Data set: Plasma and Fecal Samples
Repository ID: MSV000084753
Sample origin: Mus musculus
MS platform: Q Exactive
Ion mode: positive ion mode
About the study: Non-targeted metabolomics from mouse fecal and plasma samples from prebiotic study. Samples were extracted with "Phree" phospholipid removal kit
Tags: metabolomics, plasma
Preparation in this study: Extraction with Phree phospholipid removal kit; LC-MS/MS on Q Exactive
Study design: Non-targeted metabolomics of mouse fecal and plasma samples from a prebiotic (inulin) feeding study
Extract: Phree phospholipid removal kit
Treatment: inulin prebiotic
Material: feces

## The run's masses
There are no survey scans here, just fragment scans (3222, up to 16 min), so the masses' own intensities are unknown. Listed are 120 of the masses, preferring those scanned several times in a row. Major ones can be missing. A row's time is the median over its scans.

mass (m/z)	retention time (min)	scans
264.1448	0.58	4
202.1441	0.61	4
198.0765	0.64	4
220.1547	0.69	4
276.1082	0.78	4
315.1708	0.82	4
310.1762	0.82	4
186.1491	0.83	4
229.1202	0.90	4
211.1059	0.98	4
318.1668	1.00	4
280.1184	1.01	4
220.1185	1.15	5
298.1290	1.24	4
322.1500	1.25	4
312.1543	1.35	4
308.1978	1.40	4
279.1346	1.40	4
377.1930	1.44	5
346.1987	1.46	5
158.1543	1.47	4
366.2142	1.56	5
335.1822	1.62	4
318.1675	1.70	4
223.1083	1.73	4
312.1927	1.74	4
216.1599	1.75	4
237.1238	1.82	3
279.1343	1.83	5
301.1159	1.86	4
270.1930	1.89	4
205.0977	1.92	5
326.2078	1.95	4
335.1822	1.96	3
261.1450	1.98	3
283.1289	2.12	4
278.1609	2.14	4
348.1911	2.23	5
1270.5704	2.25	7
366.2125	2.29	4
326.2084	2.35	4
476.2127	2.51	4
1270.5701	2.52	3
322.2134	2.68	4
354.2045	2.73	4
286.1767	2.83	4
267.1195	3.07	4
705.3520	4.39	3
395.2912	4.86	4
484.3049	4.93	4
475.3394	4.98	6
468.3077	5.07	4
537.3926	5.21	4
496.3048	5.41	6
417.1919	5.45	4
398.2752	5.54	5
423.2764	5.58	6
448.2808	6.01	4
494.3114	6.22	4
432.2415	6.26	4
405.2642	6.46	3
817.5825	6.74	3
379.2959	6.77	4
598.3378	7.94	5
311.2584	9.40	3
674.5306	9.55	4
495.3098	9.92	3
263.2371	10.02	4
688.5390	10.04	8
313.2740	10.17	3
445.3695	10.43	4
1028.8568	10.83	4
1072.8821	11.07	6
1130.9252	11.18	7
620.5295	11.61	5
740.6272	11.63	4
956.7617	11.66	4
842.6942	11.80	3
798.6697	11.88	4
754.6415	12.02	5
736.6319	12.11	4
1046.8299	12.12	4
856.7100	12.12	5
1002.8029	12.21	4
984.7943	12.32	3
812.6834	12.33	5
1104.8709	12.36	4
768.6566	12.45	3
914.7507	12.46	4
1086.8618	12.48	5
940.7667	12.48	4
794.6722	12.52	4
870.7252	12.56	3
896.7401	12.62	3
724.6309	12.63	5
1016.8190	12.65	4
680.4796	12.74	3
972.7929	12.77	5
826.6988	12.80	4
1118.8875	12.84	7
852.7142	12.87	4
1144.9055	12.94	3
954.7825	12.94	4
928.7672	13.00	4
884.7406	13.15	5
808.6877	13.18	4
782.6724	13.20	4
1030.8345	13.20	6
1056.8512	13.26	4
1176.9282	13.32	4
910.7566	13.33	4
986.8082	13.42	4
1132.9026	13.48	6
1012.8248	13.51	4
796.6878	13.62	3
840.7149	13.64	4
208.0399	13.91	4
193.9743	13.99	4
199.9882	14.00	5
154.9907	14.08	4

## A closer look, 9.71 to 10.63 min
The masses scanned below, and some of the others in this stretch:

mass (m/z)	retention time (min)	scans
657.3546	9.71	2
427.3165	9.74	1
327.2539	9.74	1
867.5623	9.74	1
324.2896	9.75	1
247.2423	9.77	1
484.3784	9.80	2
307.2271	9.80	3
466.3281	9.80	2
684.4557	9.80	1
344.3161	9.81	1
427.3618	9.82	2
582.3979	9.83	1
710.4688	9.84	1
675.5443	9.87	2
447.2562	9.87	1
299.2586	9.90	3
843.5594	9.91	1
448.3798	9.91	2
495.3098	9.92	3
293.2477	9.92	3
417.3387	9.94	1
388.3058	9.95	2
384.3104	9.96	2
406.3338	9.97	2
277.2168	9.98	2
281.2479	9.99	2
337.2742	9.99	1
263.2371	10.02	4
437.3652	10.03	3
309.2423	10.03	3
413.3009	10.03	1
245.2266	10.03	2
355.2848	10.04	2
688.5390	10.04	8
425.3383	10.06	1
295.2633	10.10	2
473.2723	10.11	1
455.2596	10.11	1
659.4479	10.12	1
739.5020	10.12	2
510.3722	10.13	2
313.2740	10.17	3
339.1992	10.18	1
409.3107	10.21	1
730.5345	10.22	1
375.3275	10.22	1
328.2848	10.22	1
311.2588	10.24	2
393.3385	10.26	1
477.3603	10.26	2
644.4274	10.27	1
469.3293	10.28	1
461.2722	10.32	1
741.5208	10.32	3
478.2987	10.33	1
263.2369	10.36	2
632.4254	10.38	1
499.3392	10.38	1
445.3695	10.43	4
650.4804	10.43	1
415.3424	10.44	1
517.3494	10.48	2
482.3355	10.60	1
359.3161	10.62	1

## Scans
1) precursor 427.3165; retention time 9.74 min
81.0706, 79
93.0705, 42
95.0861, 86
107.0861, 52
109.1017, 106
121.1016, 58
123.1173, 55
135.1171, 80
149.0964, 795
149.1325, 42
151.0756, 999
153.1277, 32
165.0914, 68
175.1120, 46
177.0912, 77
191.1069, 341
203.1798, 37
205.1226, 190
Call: Low-mass fragments fit 149.0964 C10H13O+, 135.1171 C10H15+, 123.1173 C9H15+, 121.1016 C9H13+, 109.1017 C8H13+, 107.0861 C8H11+, 95.0861 C7H11+, 81.0706 C6H9+.

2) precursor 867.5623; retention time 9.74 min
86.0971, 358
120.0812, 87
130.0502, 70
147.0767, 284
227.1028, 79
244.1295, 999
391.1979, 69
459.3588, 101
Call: Low-mass fragments fit 147.0767 C5H11N2O3+, 130.0502 C5H8NO3+, 120.0812 C8H10N+, 86.0971 C5H12N+. Commonly read as 86.0971 (leucine or isoleucine immonium), though other structures fit.

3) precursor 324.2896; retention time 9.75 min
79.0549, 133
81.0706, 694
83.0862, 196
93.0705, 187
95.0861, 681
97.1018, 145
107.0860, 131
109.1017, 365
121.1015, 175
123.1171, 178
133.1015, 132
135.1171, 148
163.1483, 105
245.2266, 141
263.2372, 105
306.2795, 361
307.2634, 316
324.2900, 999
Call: Likely formula C20H37NO2 ([M+H]+, ion C20H38NO2+).
Annotated peaks:
- 79.0549 C6H7+
- 81.0706 C6H9+
- 83.0862 C6H11+
- 93.0705 C7H9+
- 95.0861 C7H11+
- 97.1018 C7H13+
- 107.0860 C8H11+
- 109.1017 C8H13+
- 121.1015 C9H13+
- 123.1171 C9H15+
- 133.1015 C10H13+
- 135.1171 C10H15+
- 163.1483 C12H19+
- 245.2266 C18H29+
- 263.2372 C18H31O+ (loss of C2H7NO)
- 306.2795 C20H36NO+ (loss of H2O)
- 307.2634 C20H35O2+ (loss of NH3)
- 324.2900 C20H38NO2+ (precursor)

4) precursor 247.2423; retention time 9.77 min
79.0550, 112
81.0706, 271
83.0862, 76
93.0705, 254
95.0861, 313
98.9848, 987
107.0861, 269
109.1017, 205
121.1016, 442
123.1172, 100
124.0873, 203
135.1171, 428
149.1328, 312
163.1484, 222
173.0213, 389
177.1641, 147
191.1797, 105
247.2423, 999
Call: Ion formula C18H31+; adduct and structure open.
Structure candidates for C18H32O [M+H-H2O]+, most likely first:
- octadeca-7,9,12-trien-6-ol, CCCCCC=CCC=CC=CC(O)CCCCC (0.14)
- not listed (0.86)
Annotated peaks:
- 79.0550 C6H7+
- 81.0706 C6H9+
- 83.0862 C6H11+
- 93.0705 C7H9+
- 95.0861 C7H11+
- 107.0861 C8H11+
- 109.1017 C8H13+
- 121.1016 C9H13+
- 123.1172 C9H15+
- 135.1171 C10H15+
- 149.1328 C11H17+ (loss of C7H14)
- 163.1484 C12H19+ (loss of C6H12)
- 177.1641 C13H21+ (loss of C5H10)
- 191.1797 C14H23+ (loss of C4H8)
- 247.2423 C18H31+ (precursor)

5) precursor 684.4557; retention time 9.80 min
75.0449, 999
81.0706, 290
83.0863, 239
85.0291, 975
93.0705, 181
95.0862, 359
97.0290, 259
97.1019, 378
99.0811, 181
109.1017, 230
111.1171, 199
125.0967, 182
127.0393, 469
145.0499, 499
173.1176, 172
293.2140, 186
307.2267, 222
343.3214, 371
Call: Best ion formula, uncertain: C33H66NO13+.
Annotated peaks:
- 75.0449 C3H7O2+
- 81.0706 C6H9+
- 83.0863 C6H11+
- 85.0291 C4H5O2+
- 93.0705 C7H9+
- 95.0862 C7H11+
- 97.0290 C5H5O2+
- 97.1019 C7H13+
- 99.0811 C6H11O+
- 109.1017 C8H13+
- 111.1171 C8H15+
- 125.0967 C8H13O+
- 127.0393 C6H7O3+
- 145.0499 C6H9O4+
- 173.1176 C9H17O3+
- 293.2140 C21H27N+•
- 307.2267 C19H31O3+
- 343.3214 C21H43O3+

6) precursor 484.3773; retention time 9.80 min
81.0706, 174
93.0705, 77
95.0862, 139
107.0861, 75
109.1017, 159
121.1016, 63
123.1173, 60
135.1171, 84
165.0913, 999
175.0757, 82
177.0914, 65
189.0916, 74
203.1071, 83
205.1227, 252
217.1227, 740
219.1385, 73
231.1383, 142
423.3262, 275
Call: Best ion formula, uncertain: C31H50NO3+.
Annotated peaks:
- 81.0706 C6H9+
- 93.0705 C7H9+
- 95.0862 C7H11+
- 107.0861 C8H11+
- 109.1017 C8H13+
- 121.1016 C9H13+
- 123.1173 C9H15+
- 135.1171 C10H15+
- 165.0913 C10H13O2+
- 175.0757 C11H11O2+
- 177.0914 C11H13O2+
- 189.0916 C12H13O2+
- 203.1071 C13H15O2+
- 205.1227 C13H17O2+
- 217.1227 C14H17O2+
- 219.1385 C14H19O2+
- 231.1383 C15H19O2+
- 423.3262 C29H43O2+ (loss of C2H7NO)

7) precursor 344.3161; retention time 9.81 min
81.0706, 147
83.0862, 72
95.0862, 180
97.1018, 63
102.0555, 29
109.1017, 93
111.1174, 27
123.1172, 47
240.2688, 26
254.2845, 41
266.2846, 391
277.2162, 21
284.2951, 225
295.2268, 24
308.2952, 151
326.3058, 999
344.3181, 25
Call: Likely the lipid Cer 20:0;O2 (C20H41NO3, [M+H]+).
Annotated peaks:
- 81.0706 C6H9+
- 83.0862 C6H11+
- 95.0862 C7H11+
- 97.1018 C7H13+
- 109.1017 C8H13+
- 123.1172 C9H15+
- 254.2845 C17H36N+ (loss of C3H6O3)
- 266.2846 C18H36N+ (loss of C2H6O3)
- 284.2951 C18H38NO+ (loss of C2H4O2)
- 308.2952 C20H38NO+ (loss of 2 H2O)
- 326.3058 C20H40NO2+ (loss of H2O)
- 344.3181 C20H42NO3+ (precursor)

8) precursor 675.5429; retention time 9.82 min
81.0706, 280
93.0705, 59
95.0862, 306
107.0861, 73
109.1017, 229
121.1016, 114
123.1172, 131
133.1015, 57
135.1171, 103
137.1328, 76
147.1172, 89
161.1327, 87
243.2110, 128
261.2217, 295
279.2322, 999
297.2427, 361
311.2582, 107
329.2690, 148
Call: Candidate ion formulas, none certain: C38H75O9+ 0.60; C37H76N2O6P+ 0.14. Top candidate: [M+H]+ of C38H74O9. Under C38H75O9+: fragment formulas: 329.2690 C19H37O4+, 311.2582 C19H35O3+, 297.2427 C18H33O3+, 279.2322 C18H31O2+, 261.2217 C18H29O+, 243.2110 C18H27+, 161.1327 C12H17+, 147.1172 C11H15+, 137.1328 C10H17+, 135.1171 C10H15+, 133.1015 C10H13+, 123.1172 C9H15+, 121.1016 C9H13+, 109.1017 C8H13+, 107.0861 C8H11+, 95.0862 C7H11+, 93.0705 C7H9+, 81.0706 C6H9+.

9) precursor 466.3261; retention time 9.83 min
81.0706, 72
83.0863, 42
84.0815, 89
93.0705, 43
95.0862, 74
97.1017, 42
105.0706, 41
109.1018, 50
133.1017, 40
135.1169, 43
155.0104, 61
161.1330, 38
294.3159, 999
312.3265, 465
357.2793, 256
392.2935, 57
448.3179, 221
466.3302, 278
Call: Low-mass fragments fit 95.0862 C7H11+, 84.0815 C5H10N+, 81.0706 C6H9+. Candidate ion formulas, none certain: C25H44N3O5+ 0.35.

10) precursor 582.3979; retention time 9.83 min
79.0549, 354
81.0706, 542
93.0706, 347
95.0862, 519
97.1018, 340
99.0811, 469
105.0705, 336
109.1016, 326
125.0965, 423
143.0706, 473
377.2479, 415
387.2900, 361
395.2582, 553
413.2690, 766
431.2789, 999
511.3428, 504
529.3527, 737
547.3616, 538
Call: Neutral losses: H2O + NH3 to 547.3616. Low-mass fragments fit 143.0706 C7H11O3+, 125.0965 C8H13O+, 109.1016 C8H13+, 105.0705 C8H9+, 99.0811 C6H11O+, 97.1018 C7H13+, 95.0862 C7H11+, 93.0706 C7H9+, 81.0706 C6H9+, 79.0549 C6H7+.

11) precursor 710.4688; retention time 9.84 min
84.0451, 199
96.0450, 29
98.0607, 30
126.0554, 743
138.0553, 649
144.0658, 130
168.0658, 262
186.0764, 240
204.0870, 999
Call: Low-mass fragments fit 144.0658 C6H10NO3+, 138.0553 C7H8NO2+, 126.0554 C6H8NO2+, 84.0451 C4H6NO+. Commonly read as 84.0451 (glutamate or glutamine fragment), though other structures fit.

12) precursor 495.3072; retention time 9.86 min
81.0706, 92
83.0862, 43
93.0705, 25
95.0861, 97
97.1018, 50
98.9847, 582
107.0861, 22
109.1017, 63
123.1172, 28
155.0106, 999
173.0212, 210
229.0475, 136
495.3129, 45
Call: Likely formula C24H47O8P ([M+H]+, ion C24H48O8P+).
Annotated peaks:
- 81.0706 C6H9+
- 83.0862 C6H11+
- 95.0861 C7H11+
- 97.1018 C7H13+
- 98.9847 H4O4P+
- 109.1017 C8H13+
- 155.0106 C3H8O5P+
- 173.0212 C3H10O6P+
- 229.0475 C6H14O7P+
- 495.3129 C24H48O8P+ (precursor)

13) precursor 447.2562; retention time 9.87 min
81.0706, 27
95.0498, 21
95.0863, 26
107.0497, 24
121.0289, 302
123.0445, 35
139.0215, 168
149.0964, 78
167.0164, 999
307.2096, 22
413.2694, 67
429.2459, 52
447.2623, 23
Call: Low-mass fragments fit 149.0964 C10H13O+. Candidate ion formulas, none certain: C26H39O4S+ 0.21.

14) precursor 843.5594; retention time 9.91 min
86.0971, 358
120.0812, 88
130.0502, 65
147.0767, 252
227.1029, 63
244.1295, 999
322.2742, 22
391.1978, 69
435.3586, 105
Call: Best ion formula, uncertain: C45H75N6O9+. Class: Polypeptides.
Annotated peaks:
- 86.0971 C5H12N+
- 120.0812 C8H10N+
- 130.0502 C5H8NO3+
- 147.0767 C5H11N2O3+
- 227.1029 C10H15N2O4+
- 244.1295 C10H18N3O4+
- 435.3586 C26H47N2O3+

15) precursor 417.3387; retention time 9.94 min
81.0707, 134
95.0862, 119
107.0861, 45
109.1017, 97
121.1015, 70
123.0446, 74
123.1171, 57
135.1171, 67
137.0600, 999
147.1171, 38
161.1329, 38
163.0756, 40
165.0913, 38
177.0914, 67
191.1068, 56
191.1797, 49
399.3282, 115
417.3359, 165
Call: Neutral losses: H2O to 399.3282. Candidate ion formulas, none certain: C27H45O3+ 0.85; C24H49O3S+ 0.15. Under C27H45O3+: assigned product ions: 399.3282 C27H43O2+, 191.1797 C14H23+, 191.1068 C12H15O2+, 177.0914 C11H13O2+, 163.0756 C10H11O2+, 137.0600 C8H9O2+, 135.1171 C10H15+, 123.1171 C9H15+, 123.0446 C7H7O2+, 121.1015 C9H13+, 109.1017 C8H13+, 107.0861 C8H11+, 95.0862 C7H11+, 81.0707 C6H9+. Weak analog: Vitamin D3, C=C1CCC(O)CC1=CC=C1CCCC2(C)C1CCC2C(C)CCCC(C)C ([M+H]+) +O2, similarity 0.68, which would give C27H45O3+.

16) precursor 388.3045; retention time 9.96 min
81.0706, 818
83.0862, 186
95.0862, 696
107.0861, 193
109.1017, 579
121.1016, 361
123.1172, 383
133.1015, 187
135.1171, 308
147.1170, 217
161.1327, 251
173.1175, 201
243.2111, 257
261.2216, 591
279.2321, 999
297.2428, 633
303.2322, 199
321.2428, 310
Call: Likely formula C21H38O5 ([M+NH4]+, ion C21H42NO5+). A better scan would help confirm this.
Structure candidates for C21H38O5 [M+NH4]+, most likely first:
- CCCCCCC(CC1OC1CCCCCCCC(=O)OC)OC(C)=O (0.12)
- not listed (0.88)
Annotated peaks:
- 81.0706 C6H9+
- 83.0862 C6H11+
- 95.0862 C7H11+
- 107.0861 C8H11+
- 109.1017 C8H13+
- 121.1016 C9H13+
- 123.1172 C9H15+
- 133.1015 C10H13+
- 135.1171 C10H15+
- 147.1170 C11H15+
- 161.1327 C12H17+
- 173.1175 C9H17O3+
- 243.2111 C18H27+
- 261.2216 C18H29O+
- 279.2321 C18H31O2+
- 297.2428 C18H33O3+ (loss of C3H9NO2)
- 303.2322 C20H31O2+
- 321.2428 C20H33O3+

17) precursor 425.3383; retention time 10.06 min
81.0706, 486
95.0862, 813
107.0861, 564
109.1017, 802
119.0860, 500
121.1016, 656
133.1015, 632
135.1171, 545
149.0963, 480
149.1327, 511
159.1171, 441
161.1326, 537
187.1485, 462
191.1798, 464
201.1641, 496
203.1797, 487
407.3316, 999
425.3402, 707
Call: Low-mass fragments fit 161.1326 C12H17+, 159.1171 C12H15+, 149.1327 C11H17+, 135.1171 C10H15+, 133.1015 C10H13+, 121.1016 C9H13+, 119.0860 C9H11+, 109.1017 C8H13+, 107.0861 C8H11+, 95.0862 C7H11+, 81.0706 C6H9+.

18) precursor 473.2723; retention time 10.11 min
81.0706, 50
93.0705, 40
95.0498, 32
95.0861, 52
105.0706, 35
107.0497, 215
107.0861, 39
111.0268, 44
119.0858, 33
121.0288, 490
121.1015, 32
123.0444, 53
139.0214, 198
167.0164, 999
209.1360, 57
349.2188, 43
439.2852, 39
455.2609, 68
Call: Best ion formula, uncertain: C28H41O4S+.
Annotated peaks:
- 81.0706 C6H9+
- 95.0861 C7H11+
- 107.0497 C7H7O+
- 111.0268 C6H7S+
- 121.0288 C7H5O2+
- 123.0444 C7H7O2+
- 139.0214 C7H7OS+
- 167.0164 C8H7O2S+
- 209.1360 C13H21S+
- 455.2609 C28H39O3S+ (loss of H2O)

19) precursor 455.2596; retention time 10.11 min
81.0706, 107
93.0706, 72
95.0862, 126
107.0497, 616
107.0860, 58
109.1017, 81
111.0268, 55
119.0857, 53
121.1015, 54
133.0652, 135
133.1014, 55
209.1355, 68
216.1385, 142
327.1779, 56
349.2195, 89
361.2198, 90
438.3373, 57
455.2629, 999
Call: Low-mass fragments fit 133.1014 C10H13+, 121.1015 C9H13+, 119.0857 C9H11+, 109.1017 C8H13+, 107.0860 C8H11+, 107.0497 C7H7O+, 95.0862 C7H11+, 93.0706 C7H9+, 81.0706 C6H9+.

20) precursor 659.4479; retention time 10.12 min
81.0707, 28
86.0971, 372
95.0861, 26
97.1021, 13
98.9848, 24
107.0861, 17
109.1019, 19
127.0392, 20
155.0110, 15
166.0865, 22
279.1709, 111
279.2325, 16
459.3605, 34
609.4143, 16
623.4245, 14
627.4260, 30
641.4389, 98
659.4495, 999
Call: Neutral losses: H2O to 641.4389. Low-mass fragments fit 95.0861 C7H11+, 86.0971 C5H12N+, 81.0707 C6H9+. Commonly read as 86.0971 (leucine or isoleucine immonium), though other structures fit.

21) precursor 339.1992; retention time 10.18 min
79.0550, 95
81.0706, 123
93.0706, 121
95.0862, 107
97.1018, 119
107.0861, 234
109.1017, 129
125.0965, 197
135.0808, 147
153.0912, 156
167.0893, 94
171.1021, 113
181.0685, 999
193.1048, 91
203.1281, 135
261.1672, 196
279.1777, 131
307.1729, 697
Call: Neutral losses: CH4O to 307.1729, C2H4O2 to 279.1777. Low-mass fragments fit 171.1021 C9H15O3+, 135.0808 C9H11O+, 125.0965 C8H13O+, 109.1017 C8H13+, 107.0861 C8H11+, 97.1018 C7H13+, 95.0862 C7H11+, 93.0706 C7H9+, 81.0706 C6H9+, 79.0550 C6H7+. Candidate ion formulas, none certain: C19H31O3S+ 0.44.

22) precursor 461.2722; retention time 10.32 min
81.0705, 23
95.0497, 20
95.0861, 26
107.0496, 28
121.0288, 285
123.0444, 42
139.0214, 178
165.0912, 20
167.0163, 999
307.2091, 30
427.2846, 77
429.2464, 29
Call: Best ion formula, uncertain: C27H41O4S+. This ion alone may not settle the call.
Annotated peaks:
- 121.0288 C7H5O2+
- 123.0444 C7H7O2+
- 139.0214 C7H7OS+
- 167.0163 C8H7O2S+
- 427.2846 C27H39O4+ (loss of H2S)

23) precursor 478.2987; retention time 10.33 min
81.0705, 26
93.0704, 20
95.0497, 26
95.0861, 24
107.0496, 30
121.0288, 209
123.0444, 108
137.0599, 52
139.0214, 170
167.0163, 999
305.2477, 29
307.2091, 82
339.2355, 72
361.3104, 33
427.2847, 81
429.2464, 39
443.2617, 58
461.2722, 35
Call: Best ion formula, uncertain: C27H44NO4S+.
Annotated peaks:
- 121.0288 C7H5O2+
- 123.0444 C7H7O2+
- 137.0599 C8H9O2+
- 139.0214 C7H7OS+
- 167.0163 C8H7O2S+
- 307.2091 C19H31OS+
- 339.2355 C20H35O2S+
- 427.2847 C27H39O4+
- 443.2617 C27H39O3S+ (loss of H2O + NH3)

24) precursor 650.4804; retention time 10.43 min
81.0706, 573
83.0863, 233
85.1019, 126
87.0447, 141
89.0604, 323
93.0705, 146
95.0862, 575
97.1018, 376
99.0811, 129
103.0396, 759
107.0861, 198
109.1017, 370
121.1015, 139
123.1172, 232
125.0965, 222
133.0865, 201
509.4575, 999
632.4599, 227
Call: Low-mass fragments fit 133.0865 C6H13O3+, 125.0965 C8H13O+, 123.1172 C9H15+, 121.1015 C9H13+, 109.1017 C8H13+, 107.0861 C8H11+, 103.0396 C4H7O3+, 99.0811 C6H11O+, 97.1018 C7H13+, 95.0862 C7H11+, 93.0705 C7H9+, 89.0604 C4H9O2+, 87.0447 C4H7O2+, 85.1019 C6H13+, 83.0863 C6H11+, 81.0706 C6H9+. Commonly read as 133.0865 (polyethylene glycol unit), 89.0604 (polyethylene glycol unit), though other structures fit.

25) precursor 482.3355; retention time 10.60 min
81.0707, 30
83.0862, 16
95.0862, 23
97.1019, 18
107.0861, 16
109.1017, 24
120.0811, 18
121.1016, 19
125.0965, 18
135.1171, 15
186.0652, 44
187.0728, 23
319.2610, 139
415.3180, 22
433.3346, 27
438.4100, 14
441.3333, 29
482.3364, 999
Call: Low-mass fragments fit 135.1171 C10H15+, 125.0965 C8H13O+, 121.1016 C9H13+, 120.0811 C8H10N+, 109.1017 C8H13+, 107.0861 C8H11+, 97.1019 C7H13+, 95.0862 C7H11+, 83.0862 C6H11+, 81.0707 C6H9+.

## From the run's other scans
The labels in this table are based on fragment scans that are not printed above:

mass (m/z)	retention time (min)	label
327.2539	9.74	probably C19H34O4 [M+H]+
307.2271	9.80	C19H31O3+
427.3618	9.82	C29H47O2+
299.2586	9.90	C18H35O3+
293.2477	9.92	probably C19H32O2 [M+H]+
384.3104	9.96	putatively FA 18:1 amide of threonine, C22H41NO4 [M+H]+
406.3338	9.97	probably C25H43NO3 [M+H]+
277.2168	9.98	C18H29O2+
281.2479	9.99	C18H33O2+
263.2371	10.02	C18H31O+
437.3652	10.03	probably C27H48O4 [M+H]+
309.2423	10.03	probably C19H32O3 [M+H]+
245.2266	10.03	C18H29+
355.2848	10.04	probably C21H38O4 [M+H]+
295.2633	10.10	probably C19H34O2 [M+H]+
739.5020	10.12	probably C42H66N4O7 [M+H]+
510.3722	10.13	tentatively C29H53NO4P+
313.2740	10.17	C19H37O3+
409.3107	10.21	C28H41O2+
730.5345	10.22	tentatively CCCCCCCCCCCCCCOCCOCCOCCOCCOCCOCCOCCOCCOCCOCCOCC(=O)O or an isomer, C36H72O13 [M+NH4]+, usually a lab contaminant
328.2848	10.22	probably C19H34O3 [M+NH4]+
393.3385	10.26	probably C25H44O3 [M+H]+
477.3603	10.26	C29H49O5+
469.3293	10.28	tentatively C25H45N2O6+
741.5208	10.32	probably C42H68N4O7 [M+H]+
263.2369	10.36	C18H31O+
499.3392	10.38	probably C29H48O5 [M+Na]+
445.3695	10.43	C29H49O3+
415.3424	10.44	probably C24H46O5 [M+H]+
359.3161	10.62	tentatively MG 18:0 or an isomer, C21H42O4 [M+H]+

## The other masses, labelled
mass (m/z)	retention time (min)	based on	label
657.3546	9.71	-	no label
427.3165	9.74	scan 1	no label
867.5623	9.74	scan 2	no label
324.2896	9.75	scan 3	probably C20H37NO2 [M+H]+
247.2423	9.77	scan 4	C18H31+
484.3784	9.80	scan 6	tentatively C31H50NO3+
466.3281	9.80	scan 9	no label
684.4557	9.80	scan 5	tentatively C33H66NO13+
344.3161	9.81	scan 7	likely Cer 20:0;O2, C20H41NO3 [M+H]+
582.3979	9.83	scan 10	no label
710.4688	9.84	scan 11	no label
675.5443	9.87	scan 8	no label
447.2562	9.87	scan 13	no label
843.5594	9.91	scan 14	tentatively C45H75N6O9+
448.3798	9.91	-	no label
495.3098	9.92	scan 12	probably C24H47O8P [M+H]+
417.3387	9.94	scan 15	no label
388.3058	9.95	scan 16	probably C21H38O5 [M+NH4]+
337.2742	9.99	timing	probably [M+H-H2O]+ of the molecule that gives 355.2848 (C21H38O4)
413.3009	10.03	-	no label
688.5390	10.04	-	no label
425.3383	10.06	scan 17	no label
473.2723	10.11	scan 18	tentatively C28H41O4S+
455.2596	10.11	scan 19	no label
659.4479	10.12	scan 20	no label
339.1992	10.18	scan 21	no label
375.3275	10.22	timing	probably [M+H-H2O]+ of the molecule that gives 393.3385 (C25H44O3)
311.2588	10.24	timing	probably [M+H]+ of the molecule that gives 328.2848 (C19H34O3)
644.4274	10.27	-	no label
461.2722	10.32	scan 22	tentatively C27H41O4S+
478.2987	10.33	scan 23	tentatively C27H44NO4S+
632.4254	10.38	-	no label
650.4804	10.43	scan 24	no label
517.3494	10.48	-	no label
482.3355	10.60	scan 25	no label

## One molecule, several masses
- At 10.04 min, 2 masses probably come from one molecule, C21H38O4: 355.2848 [M+H]+ and 337.2742 [M+H-H2O]+.
- At 10.22 min, 2 masses probably come from one molecule, C19H34O3: 328.2848 [M+NH4]+ and 311.2588 [M+H]+.
- At 10.26 min, 2 masses probably come from one molecule, C25H44O3: 393.3385 [M+H]+ and 375.3275 [M+H-H2O]+.